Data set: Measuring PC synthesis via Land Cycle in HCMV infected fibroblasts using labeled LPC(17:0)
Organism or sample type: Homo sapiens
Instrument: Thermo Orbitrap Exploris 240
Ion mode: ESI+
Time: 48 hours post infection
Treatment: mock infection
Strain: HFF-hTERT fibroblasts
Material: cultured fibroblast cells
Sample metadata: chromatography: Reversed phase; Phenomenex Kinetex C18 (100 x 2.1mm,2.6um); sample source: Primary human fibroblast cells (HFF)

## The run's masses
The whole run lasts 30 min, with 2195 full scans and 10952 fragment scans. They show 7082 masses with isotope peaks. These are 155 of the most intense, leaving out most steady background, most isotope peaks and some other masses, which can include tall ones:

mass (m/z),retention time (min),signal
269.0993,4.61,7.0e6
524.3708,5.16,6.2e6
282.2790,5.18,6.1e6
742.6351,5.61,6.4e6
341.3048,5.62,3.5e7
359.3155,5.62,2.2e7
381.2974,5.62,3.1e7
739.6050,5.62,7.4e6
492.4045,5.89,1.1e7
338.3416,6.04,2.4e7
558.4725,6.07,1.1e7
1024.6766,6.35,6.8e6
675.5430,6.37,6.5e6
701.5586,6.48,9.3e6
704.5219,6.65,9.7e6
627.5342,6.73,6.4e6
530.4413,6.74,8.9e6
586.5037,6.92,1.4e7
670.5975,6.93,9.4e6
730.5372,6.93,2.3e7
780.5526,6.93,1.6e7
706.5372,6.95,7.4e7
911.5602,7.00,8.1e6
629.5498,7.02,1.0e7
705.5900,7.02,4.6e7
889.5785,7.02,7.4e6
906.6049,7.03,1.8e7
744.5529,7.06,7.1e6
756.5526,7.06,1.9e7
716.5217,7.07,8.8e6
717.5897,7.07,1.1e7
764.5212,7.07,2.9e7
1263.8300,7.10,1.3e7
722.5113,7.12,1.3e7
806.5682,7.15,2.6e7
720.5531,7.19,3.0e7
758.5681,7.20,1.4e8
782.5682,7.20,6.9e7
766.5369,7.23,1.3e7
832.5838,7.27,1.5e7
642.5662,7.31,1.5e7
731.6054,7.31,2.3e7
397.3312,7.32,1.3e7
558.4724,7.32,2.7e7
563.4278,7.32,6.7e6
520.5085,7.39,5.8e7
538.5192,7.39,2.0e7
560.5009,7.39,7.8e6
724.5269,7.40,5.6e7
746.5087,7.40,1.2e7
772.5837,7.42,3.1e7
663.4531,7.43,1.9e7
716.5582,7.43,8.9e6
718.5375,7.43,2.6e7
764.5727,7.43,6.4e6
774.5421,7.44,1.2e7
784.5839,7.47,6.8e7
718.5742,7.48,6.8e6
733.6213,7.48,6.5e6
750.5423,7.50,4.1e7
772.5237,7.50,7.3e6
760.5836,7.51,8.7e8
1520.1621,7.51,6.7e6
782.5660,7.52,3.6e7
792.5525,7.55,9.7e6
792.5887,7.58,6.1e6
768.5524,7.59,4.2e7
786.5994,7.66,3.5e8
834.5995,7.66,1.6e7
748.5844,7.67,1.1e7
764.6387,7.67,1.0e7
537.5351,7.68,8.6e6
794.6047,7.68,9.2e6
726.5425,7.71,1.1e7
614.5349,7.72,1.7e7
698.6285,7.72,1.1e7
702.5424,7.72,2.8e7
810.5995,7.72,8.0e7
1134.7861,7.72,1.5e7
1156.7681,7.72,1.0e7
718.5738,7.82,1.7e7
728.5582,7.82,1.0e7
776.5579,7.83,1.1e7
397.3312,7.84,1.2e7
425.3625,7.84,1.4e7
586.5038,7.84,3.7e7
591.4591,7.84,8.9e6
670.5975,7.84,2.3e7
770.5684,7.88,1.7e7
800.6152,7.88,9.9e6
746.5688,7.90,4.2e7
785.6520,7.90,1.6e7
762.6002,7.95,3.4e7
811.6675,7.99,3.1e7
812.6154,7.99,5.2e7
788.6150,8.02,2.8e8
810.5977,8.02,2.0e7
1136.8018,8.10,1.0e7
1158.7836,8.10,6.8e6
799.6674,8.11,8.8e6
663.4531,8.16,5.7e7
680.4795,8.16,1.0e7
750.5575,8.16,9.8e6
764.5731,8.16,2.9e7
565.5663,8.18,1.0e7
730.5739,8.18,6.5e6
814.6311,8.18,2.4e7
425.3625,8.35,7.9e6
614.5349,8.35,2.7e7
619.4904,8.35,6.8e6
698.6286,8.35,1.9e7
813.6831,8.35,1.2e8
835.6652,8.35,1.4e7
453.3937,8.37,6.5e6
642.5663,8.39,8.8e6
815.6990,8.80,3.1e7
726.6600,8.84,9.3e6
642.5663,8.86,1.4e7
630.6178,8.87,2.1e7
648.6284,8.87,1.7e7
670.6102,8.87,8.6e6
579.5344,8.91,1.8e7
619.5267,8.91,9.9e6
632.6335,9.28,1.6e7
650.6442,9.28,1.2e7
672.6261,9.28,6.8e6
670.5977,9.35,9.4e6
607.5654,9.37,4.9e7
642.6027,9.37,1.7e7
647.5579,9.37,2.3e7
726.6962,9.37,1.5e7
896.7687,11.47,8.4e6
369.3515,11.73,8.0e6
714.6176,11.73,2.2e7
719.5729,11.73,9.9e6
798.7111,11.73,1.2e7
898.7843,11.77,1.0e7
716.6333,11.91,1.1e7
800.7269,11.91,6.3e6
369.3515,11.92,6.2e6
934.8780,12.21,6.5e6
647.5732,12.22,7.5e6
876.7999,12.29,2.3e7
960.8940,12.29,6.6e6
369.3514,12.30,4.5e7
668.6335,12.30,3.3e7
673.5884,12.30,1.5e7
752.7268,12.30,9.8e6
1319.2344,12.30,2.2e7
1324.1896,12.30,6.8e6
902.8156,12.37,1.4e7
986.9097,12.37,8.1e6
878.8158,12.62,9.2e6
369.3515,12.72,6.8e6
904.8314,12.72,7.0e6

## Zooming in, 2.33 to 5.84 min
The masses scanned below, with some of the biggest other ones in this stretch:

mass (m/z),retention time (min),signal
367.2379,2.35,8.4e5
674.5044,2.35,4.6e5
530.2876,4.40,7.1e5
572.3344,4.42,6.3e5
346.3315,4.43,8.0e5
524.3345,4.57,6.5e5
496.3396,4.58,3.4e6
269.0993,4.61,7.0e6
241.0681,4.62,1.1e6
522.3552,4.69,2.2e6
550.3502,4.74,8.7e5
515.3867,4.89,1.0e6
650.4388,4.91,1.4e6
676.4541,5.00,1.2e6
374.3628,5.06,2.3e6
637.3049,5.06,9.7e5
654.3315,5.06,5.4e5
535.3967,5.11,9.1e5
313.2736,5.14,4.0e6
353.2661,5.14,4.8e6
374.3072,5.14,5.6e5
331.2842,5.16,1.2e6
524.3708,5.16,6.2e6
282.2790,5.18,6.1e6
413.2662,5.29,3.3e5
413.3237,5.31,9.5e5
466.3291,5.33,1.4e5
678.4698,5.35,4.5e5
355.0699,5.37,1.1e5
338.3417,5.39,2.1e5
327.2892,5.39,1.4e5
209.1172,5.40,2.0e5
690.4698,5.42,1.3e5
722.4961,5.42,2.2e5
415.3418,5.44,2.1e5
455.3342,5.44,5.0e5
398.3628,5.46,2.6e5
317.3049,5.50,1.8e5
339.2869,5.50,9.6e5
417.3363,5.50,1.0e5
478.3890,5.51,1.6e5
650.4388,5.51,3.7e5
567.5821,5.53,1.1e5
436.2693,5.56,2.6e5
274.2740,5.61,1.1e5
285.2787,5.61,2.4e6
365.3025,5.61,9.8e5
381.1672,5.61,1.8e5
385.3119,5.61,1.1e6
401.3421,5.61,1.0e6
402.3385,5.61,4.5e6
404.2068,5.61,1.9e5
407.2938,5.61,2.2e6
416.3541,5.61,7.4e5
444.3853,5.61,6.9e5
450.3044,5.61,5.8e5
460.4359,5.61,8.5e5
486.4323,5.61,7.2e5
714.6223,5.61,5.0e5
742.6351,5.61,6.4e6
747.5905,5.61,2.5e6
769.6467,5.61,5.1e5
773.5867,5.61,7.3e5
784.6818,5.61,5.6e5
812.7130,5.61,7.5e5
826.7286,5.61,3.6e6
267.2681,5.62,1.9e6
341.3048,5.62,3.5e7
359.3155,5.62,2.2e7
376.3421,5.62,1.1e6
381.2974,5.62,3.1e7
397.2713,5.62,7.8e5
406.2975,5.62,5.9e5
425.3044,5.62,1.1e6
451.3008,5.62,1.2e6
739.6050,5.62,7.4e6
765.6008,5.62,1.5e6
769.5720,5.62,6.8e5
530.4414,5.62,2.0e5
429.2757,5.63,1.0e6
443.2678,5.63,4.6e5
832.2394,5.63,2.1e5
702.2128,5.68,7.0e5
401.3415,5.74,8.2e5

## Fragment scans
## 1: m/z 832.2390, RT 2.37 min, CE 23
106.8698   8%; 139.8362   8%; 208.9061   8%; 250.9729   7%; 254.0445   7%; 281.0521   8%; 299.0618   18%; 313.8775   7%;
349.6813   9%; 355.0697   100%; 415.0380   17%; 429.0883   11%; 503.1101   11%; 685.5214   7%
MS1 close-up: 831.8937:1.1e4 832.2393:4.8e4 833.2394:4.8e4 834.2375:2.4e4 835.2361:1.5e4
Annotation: Reads as siloxane background ion. A better scan would help confirm this.

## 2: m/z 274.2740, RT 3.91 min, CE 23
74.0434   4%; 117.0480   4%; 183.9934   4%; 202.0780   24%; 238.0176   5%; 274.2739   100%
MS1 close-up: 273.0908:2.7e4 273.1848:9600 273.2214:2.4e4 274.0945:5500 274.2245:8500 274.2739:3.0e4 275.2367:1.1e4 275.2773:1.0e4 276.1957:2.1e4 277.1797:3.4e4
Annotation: Tentative composition C16H36NO2+.

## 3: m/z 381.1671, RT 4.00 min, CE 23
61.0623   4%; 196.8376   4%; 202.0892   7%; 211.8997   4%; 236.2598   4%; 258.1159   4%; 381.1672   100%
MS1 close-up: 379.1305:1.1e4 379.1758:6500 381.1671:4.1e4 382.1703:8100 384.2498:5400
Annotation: Tentative composition C21H26NaO5+. Another ion of the same compound would help confirm this.

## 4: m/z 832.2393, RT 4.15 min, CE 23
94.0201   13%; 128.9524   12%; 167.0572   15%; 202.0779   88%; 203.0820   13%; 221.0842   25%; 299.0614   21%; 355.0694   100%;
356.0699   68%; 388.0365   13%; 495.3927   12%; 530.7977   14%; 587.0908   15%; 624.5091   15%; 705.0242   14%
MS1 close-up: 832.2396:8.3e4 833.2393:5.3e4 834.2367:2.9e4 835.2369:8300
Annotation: Reads as siloxane background ion. A better scan would help confirm this.

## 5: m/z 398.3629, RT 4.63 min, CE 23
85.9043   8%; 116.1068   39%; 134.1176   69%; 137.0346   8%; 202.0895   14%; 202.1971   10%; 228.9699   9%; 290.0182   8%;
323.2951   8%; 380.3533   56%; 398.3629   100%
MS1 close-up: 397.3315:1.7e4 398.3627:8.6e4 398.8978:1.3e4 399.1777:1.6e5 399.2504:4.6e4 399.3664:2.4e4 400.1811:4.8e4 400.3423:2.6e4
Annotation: Likely formula C24H47NO3 ([M+H]+, ion C24H48NO3+).
Fragment ions:
116.1068 C6H14NO+
134.1176 C6H16NO2+
323.2951 C21H39O2+
380.3533 C24H46NO2+
398.3629 C24H48NO3+ precursor

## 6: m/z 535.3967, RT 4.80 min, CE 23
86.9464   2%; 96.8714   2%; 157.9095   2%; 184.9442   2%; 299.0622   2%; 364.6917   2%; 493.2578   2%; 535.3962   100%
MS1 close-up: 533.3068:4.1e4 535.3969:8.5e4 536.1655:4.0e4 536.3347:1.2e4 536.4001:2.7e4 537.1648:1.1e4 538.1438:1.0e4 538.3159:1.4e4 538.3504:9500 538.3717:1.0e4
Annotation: Tentative composition C30H56NaO6+. Another ion of the same compound would help confirm this.

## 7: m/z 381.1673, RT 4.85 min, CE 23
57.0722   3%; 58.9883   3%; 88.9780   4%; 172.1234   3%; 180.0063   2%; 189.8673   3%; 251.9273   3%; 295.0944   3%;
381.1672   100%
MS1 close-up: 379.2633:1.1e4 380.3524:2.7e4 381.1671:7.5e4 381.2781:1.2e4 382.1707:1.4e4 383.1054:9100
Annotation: Tentative composition C21H26NaO5+. Another ion of the same compound would help confirm this.

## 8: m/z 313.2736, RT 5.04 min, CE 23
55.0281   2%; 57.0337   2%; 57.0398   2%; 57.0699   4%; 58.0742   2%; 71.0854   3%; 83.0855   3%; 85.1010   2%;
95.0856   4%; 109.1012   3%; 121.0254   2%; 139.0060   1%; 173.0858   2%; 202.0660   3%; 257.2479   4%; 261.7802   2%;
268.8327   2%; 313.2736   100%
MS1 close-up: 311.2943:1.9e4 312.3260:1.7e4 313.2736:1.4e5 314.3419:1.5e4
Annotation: Composition C19H37O3+; not identified further.
Fragment ions:
57.0337 C3H5O+
57.0699 C4H9+
71.0854 C5H11+
83.0855 C6H11+
85.1010 C6H13+
95.0856 C7H11+
109.1012 C8H13+
257.2479 C16H33O2+
313.2736 C19H37O3+ precursor

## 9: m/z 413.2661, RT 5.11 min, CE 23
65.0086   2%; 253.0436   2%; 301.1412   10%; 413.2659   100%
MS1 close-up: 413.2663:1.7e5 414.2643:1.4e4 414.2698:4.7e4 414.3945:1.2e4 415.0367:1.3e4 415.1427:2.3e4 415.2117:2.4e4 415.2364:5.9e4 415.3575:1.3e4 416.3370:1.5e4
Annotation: Likely formula C24H38O4 ([M+Na]+, ion C24H38NaO4+).
Candidates for C24H38O4 [M+Na]+, with the chance of each:
Dioctyl Phthalate, CCCCCCCCOC(=O)c1ccccc1C(=O)OCCCCCCCC (0.37)
Diisooctyl phthalate, CC(C)CCCCCOC(=O)c1ccccc1C(=O)OCCCCCC(C)C (0.12)
other (0.51)
Fragment ions:
301.1412 C16H22NaO4+
413.2659 C24H38NaO4+ precursor

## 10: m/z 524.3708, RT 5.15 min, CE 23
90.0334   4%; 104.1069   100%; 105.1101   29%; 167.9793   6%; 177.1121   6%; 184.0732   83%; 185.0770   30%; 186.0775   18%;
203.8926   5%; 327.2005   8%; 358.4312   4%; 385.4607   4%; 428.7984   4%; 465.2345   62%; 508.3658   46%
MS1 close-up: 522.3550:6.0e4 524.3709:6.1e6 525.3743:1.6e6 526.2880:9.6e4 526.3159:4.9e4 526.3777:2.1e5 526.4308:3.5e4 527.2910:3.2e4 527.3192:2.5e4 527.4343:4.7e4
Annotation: LPC 18:0, C26H54NO7P, [M+H]+; lysophosphatidylcholine by its class-specific fragments. The spectrum gives chain length, not branching or attachment site.
Fragment ions:
90.0334 C6H4N+
104.1069 C5H14NO+
184.0732 C5H15NO4P+

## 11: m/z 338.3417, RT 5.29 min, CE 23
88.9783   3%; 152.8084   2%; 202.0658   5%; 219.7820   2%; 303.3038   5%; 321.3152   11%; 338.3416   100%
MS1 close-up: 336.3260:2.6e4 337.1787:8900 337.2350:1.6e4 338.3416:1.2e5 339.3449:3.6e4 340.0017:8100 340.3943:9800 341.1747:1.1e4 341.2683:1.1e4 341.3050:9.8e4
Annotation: Composition C22H44NO+; not identified further.
Fragment ions:
303.3038 C22H39+
321.3152 C22H41O+
338.3416 C22H44NO+ precursor

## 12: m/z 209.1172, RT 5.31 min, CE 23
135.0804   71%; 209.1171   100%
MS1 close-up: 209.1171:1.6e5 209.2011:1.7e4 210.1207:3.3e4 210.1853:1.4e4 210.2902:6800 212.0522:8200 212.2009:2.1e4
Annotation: Composition C12H17O3+; not identified further.
Candidates for C12H16O3 [M+H]+, with the chance of each:
ethyl 2-(4-methoxyphenyl)propanoate, CCOC(=O)C(C)c1ccc(OC)cc1 (0.15)
other (0.85)
Fragment ions:
135.0804 C9H11O+
209.1171 C12H17O3+ precursor

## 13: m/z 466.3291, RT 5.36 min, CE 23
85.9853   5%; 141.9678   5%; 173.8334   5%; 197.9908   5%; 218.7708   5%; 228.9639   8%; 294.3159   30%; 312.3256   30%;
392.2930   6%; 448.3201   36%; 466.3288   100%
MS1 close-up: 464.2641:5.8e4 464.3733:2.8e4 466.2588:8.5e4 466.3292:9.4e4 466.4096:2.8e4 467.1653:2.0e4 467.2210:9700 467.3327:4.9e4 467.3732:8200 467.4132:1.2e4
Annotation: Composition C23H49NO6P+; not identified further. The spectrum may be mixed.

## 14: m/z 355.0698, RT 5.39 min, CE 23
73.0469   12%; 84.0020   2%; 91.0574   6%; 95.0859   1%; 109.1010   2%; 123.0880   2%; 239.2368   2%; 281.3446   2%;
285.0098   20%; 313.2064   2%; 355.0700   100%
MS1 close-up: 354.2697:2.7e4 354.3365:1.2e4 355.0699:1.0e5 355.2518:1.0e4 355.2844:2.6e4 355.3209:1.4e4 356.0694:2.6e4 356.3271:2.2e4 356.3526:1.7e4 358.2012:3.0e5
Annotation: Reads as siloxane background ion.

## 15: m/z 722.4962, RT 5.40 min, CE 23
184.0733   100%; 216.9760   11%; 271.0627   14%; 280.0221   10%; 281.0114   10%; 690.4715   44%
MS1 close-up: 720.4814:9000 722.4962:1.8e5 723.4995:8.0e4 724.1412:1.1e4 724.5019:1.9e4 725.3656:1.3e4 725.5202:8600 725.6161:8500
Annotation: Tentative composition C37H73NO10P+.
Fragment ions:
184.0733 C5H15NO4P+
216.9760 C6H4NO6P+•
280.0221 C8H11NO8P+
690.4715 C36H69NO9P+

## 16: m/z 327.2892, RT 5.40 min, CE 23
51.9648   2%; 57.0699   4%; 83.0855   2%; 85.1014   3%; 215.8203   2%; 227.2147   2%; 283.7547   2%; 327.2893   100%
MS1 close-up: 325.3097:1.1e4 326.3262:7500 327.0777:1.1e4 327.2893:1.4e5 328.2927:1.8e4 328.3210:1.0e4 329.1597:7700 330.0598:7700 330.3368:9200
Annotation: Tentative composition C20H39O3+.
Candidates for C20H38O3 [M+H]+, with the chance of each:
2-Oxophytanic acid, CC(C)CCCC(C)CCCC(C)CCCC(C)C(=O)C(=O)O (0.11)
CC(C)(C)CC(C(=O)OC(C)(C)OC1CCCCC1)C(C)(C)C (0.03)
other (0.86)
Fragment ions:
57.0699 C4H9+
83.0855 C6H11+
85.1014 C6H13+
327.2893 C20H39O3+ precursor

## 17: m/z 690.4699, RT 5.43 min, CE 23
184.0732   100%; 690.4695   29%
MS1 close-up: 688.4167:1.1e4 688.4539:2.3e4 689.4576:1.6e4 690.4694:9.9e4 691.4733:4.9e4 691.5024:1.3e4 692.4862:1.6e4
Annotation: Appears at about the same time as scan 15, which has this ion among its fragments, so it may be a piece broken off in the ion source. From this scan alone: A weak lead: PS 30:0, C36H70NO10P, [M+H-H2O]+.
Fragment ions:
184.0732 C5H15NO4P+
690.4695 C36H69NO9P+ precursor

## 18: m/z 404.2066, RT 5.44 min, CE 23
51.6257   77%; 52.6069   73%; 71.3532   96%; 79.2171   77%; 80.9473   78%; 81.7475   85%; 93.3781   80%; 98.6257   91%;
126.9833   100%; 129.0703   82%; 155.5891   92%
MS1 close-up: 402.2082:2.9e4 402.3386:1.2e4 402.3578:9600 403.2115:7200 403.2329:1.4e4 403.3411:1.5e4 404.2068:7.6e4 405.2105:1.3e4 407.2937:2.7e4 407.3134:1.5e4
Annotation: Tentative composition C22H30NO6+. A better scan would help confirm this. Some main peaks are unassigned, so the spectrum may be mixed.

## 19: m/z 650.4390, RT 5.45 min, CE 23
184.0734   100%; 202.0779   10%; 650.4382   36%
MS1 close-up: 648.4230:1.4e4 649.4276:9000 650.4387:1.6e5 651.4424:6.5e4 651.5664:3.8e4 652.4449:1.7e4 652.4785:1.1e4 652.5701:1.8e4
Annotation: A weak lead: PC 25:1;O, C33H64NO9P, [M+H]+.
Fragment ions:
184.0734 C5H15NO4P+
650.4382 C33H65NO9P+ precursor

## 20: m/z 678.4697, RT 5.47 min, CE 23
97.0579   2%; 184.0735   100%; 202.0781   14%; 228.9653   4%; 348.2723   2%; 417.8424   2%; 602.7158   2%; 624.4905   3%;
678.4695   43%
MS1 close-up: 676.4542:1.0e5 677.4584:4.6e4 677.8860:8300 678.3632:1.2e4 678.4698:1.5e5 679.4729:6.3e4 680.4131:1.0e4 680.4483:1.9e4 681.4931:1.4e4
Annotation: Tentative composition C35H69NO9P+.
Fragment ions:
184.0735 C5H15NO4P+
678.4695 C35H69NO9P+ precursor

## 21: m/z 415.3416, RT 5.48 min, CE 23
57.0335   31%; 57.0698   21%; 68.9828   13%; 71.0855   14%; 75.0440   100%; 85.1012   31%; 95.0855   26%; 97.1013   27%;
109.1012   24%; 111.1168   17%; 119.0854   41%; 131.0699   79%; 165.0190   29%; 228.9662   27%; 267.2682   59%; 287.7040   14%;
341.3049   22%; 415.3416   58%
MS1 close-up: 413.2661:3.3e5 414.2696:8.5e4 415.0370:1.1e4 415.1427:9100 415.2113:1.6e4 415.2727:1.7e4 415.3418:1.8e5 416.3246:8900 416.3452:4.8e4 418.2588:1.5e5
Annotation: Likely formula C24H46O5 ([M+H]+, ion C24H47O5+).
Candidates for C24H48O6 [M+H-H2O]+, with the chance of each:
3-(2,3-Dihydroxypropoxy)-2-hydroxypropyl stearate, CCCCCCCCCCCCCCCCCC(=O)OCC(O)COCC(O)CO (0.11)
[2-(2,3-dihydroxypropoxy)-3-hydroxypropyl] octadecanoate, CCCCCCCCCCCCCCCCCC(=O)OCC(CO)OCC(O)CO (0.03)
other (0.86)
Fragment ions:
57.0335 C3H5O+
57.0698 C4H9+
71.0855 C5H11+
75.0440 C3H7O2+
85.1012 C6H13+
95.0855 C7H11+
97.1013 C7H13+
109.1012 C8H13+
111.1168 C8H15+
119.0854 C9H11+
131.0699 C6H11O3+
267.2682 C18H35O+
341.3049 C21H41O3+
415.3416 C24H47O5+ precursor

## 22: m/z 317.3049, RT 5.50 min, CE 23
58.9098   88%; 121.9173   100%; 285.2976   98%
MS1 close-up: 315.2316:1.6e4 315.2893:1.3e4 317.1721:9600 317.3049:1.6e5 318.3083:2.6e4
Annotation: Tentative composition C19H41O3+.

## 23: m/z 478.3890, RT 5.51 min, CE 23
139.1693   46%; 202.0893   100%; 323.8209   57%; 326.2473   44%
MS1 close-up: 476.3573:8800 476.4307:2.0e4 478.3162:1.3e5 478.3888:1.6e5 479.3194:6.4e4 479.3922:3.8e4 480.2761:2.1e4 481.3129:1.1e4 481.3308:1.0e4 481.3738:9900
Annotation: Tentative composition C29H52NO4+. A better scan would help confirm this. Some main peaks are unassigned, so the spectrum may be mixed.

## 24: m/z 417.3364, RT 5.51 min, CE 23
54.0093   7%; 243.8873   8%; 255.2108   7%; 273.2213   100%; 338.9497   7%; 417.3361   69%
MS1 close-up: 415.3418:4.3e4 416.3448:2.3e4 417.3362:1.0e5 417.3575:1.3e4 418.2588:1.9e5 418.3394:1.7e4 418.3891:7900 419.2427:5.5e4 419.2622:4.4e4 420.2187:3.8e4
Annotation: Tentatively Tigogenin, CC1CCC2(OC1)OC1CC3C4CCC5CC(O)CCC5(C)C4CCC3(C)C1C2C or a related isomer (C27H44O3, [M+H]+).
Candidates, with the chance of each:
Tigogenin, CC1CCC2(OC1)OC1CC3C4CCC5CC(O)CCC5(C)C4CCC3(C)C1C2C as [M+H]+ (0.37)
CC1=C(CCC(C)CO)OC2CC3C4CCC5CC(O)CCC5(C)C4CCC3(C)C12 as [M+H]+ (0.10)
CC1CCC2(OC1)OC1CC3C4CCC5CCC(O)CC5(C)C4CCC3(C)C1C2C as [M+H]+ (0.08)
CC(CO)CCC1(O)OC2CC3C4CCC5CC(O)CCC5(C)C4CCC3(C)C2C1C as [M+H-H2O]+ (0.04)
CC1CCC2(OC1)OC1CC3C4CCC5CCCCC5(C)C4CC(O)C3(C)C1C2C as [M+H]+ (0.04)
other (0.37)
Fragment ions:
255.2108 C19H27+
273.2213 C19H29O+
417.3361 C27H45O3+ precursor

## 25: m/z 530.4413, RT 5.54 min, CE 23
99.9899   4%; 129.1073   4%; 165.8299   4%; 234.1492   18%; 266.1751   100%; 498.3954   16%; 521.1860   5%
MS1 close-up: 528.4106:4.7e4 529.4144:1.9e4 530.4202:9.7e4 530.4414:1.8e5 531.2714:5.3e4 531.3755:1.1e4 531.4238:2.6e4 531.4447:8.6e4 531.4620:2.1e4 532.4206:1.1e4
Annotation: Tentative composition C30H60NO6+.
Fragment ions:
234.1492 C14H20NO2+
266.1751 C15H24NO3+

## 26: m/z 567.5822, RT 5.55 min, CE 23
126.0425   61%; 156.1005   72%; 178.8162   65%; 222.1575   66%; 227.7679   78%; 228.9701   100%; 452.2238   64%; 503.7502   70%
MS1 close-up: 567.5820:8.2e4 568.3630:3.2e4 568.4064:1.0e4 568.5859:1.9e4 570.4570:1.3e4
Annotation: Tentative composition C36H75N2O2+. A better scan would help confirm this. Some main peaks are unassigned, so the spectrum may be mixed.

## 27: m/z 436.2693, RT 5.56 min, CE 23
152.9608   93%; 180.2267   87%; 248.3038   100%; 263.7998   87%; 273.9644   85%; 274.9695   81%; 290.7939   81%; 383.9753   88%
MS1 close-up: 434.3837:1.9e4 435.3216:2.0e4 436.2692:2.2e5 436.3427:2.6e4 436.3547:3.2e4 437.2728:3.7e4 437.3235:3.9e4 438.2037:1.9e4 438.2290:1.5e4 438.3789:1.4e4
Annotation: Tentative composition C24H38NO6+. A better scan would help confirm this.

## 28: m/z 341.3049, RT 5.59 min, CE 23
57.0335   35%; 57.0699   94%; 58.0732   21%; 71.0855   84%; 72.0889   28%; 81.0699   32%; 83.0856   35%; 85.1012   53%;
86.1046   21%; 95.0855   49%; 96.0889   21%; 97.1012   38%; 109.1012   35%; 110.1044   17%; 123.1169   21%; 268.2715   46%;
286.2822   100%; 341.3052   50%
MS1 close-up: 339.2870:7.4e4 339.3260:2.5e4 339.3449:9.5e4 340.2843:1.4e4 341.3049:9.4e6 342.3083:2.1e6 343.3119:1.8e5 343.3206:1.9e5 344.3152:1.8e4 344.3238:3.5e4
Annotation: Composition C21H41O3+; not identified further.
Fragment ions:
57.0335 C3H5O+
57.0699 C4H9+
71.0855 C5H11+
81.0699 C6H9+
83.0856 C6H11+
85.1012 C6H13+
95.0855 C7H11+
97.1012 C7H13+
109.1012 C8H13+
123.1169 C9H15+
341.3052 C21H41O3+ precursor

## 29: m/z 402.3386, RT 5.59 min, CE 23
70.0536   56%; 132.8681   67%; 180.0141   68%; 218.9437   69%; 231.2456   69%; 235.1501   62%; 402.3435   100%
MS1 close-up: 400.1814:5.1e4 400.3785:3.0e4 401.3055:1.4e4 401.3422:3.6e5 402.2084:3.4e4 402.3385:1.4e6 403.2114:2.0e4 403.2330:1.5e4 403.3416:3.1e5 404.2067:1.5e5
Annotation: Tentative composition C23H46NO4+. The selected precursor is its M+2 isotope peak.

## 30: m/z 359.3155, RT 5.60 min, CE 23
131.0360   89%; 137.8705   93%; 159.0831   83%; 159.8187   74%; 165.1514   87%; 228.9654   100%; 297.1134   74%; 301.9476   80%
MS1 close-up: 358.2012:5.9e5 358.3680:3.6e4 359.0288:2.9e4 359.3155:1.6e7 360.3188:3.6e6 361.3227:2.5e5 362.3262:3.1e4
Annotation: Composition C21H43O4+; not identified further. Another ion of the same compound would help confirm this. Some main peaks are unassigned, so the spectrum may be mixed.

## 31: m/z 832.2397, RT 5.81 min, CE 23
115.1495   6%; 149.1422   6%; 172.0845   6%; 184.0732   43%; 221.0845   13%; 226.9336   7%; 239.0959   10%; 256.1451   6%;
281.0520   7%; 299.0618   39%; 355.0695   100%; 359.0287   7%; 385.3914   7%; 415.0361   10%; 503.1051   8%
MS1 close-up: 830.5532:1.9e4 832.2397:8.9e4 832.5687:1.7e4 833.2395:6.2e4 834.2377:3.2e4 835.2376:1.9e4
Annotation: Reads as siloxane background ion.

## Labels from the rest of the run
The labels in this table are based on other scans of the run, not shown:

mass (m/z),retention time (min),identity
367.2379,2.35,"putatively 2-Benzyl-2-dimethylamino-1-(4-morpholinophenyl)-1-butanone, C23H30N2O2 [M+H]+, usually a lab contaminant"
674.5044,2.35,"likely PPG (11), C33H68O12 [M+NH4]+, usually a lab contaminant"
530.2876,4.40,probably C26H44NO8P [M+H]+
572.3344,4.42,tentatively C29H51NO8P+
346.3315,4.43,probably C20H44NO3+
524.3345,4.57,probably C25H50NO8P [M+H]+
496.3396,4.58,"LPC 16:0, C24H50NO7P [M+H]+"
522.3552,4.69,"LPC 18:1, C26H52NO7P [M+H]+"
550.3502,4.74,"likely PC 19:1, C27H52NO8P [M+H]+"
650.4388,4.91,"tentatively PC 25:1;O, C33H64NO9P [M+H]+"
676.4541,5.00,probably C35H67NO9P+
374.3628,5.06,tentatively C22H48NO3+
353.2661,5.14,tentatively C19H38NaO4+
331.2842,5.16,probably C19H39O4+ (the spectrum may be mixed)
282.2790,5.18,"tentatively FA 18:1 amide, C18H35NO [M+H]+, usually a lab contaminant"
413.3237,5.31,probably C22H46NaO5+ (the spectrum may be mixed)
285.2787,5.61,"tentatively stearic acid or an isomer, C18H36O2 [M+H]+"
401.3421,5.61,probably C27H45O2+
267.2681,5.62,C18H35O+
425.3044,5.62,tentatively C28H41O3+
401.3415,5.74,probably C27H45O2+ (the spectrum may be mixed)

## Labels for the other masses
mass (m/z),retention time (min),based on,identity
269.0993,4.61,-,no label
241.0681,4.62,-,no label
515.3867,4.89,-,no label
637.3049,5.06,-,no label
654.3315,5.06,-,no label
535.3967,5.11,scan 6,tentatively C30H56NaO6+
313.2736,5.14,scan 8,C19H37O3+
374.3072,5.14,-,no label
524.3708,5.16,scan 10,"LPC 18:0, C26H54NO7P [M+H]+"
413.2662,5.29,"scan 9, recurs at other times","probably C24H38O4 [M+Na]+ (perhaps background, or a peak's tail)"
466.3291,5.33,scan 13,probably C23H49NO6P+ (the spectrum may be mixed)
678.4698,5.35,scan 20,tentatively C35H69NO9P+
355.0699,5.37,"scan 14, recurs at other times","probably a siloxane background ion (perhaps background, or a peak's tail)"
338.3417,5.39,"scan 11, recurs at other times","C22H44NO+ (perhaps background, or a peak's tail)"
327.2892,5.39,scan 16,tentatively C20H39O3+
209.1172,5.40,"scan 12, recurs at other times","C12H17O3+ (perhaps background, or a peak's tail)"
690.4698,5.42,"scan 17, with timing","tentatively PS 30:0, C36H70NO10P [M+H-H2O]+, though it may just be an in-source fragment of the molecule that gives 722.4961 (tentatively C37H73NO10P+)"
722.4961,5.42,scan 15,tentatively C37H73NO10P+
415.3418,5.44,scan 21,probably C24H46O5 [M+H]+
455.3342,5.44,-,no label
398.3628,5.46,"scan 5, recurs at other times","probably C24H47NO3 [M+H]+ (perhaps background, or a peak's tail)"
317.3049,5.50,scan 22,tentatively C19H41O3+
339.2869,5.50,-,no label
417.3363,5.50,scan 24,"tentatively Tigogenin or an isomer, C27H44O3 [M+H]+"
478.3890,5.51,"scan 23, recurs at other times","tentatively C29H52NO4+ (the spectrum may be mixed) (perhaps background, or a peak's tail)"
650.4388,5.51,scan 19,"tentatively PC 25:1;O, C33H64NO9P [M+H]+"
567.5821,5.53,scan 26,tentatively C36H75N2O2+ (the spectrum may be mixed)
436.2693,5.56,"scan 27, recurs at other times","tentatively C24H38NO6+ (perhaps background, or a peak's tail)"
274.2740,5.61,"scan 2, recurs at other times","tentatively C16H36NO2+ (perhaps background, or a peak's tail)"
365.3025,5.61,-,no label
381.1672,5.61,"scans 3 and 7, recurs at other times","tentatively C21H26NaO5+ (perhaps background, or a peak's tail)"
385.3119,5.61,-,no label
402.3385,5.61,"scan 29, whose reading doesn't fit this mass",no label
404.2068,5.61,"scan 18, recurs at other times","tentatively C22H30NO6+ (the spectrum may be mixed) (perhaps background, or a peak's tail)"
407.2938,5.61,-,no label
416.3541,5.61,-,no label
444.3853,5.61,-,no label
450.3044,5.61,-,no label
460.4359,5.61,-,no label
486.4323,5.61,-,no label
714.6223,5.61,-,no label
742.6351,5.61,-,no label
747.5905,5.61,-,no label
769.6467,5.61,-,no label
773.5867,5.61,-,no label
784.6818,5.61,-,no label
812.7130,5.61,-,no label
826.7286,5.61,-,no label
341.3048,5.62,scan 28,C21H41O3+
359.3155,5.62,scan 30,"probably C21H43O4+ (the spectrum may be mixed), which with 381.2974, 376.3421, 397.2713 and 739.6050 fits [M+H]+ of C21H42O4"
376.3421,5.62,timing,probably [M+NH4]+ of the molecule that gives 359.3155 (C21H42O4)
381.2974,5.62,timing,probably [M+Na]+ of the molecule that gives 359.3155 (C21H42O4)
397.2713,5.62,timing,probably [M+K]+ of the molecule that gives 359.3155 (C21H42O4)
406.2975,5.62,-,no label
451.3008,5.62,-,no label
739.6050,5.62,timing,probably [2M+Na]+ of the molecule that gives 359.3155 (C21H42O4)
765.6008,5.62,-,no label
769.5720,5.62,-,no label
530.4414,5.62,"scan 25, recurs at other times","tentatively C30H60NO6+ (perhaps background, or a peak's tail)"
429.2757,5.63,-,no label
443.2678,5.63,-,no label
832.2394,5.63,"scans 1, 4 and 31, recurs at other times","probably a siloxane background ion (perhaps background, or a peak's tail)"
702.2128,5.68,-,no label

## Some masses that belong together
- At 5.62 min, 5 masses probably come from one molecule, C21H42O4: 359.3155 [M+H]+, 381.2974 [M+Na]+, 376.3421 [M+NH4]+, 397.2713 [M+K]+ and 739.6050 [2M+Na]+.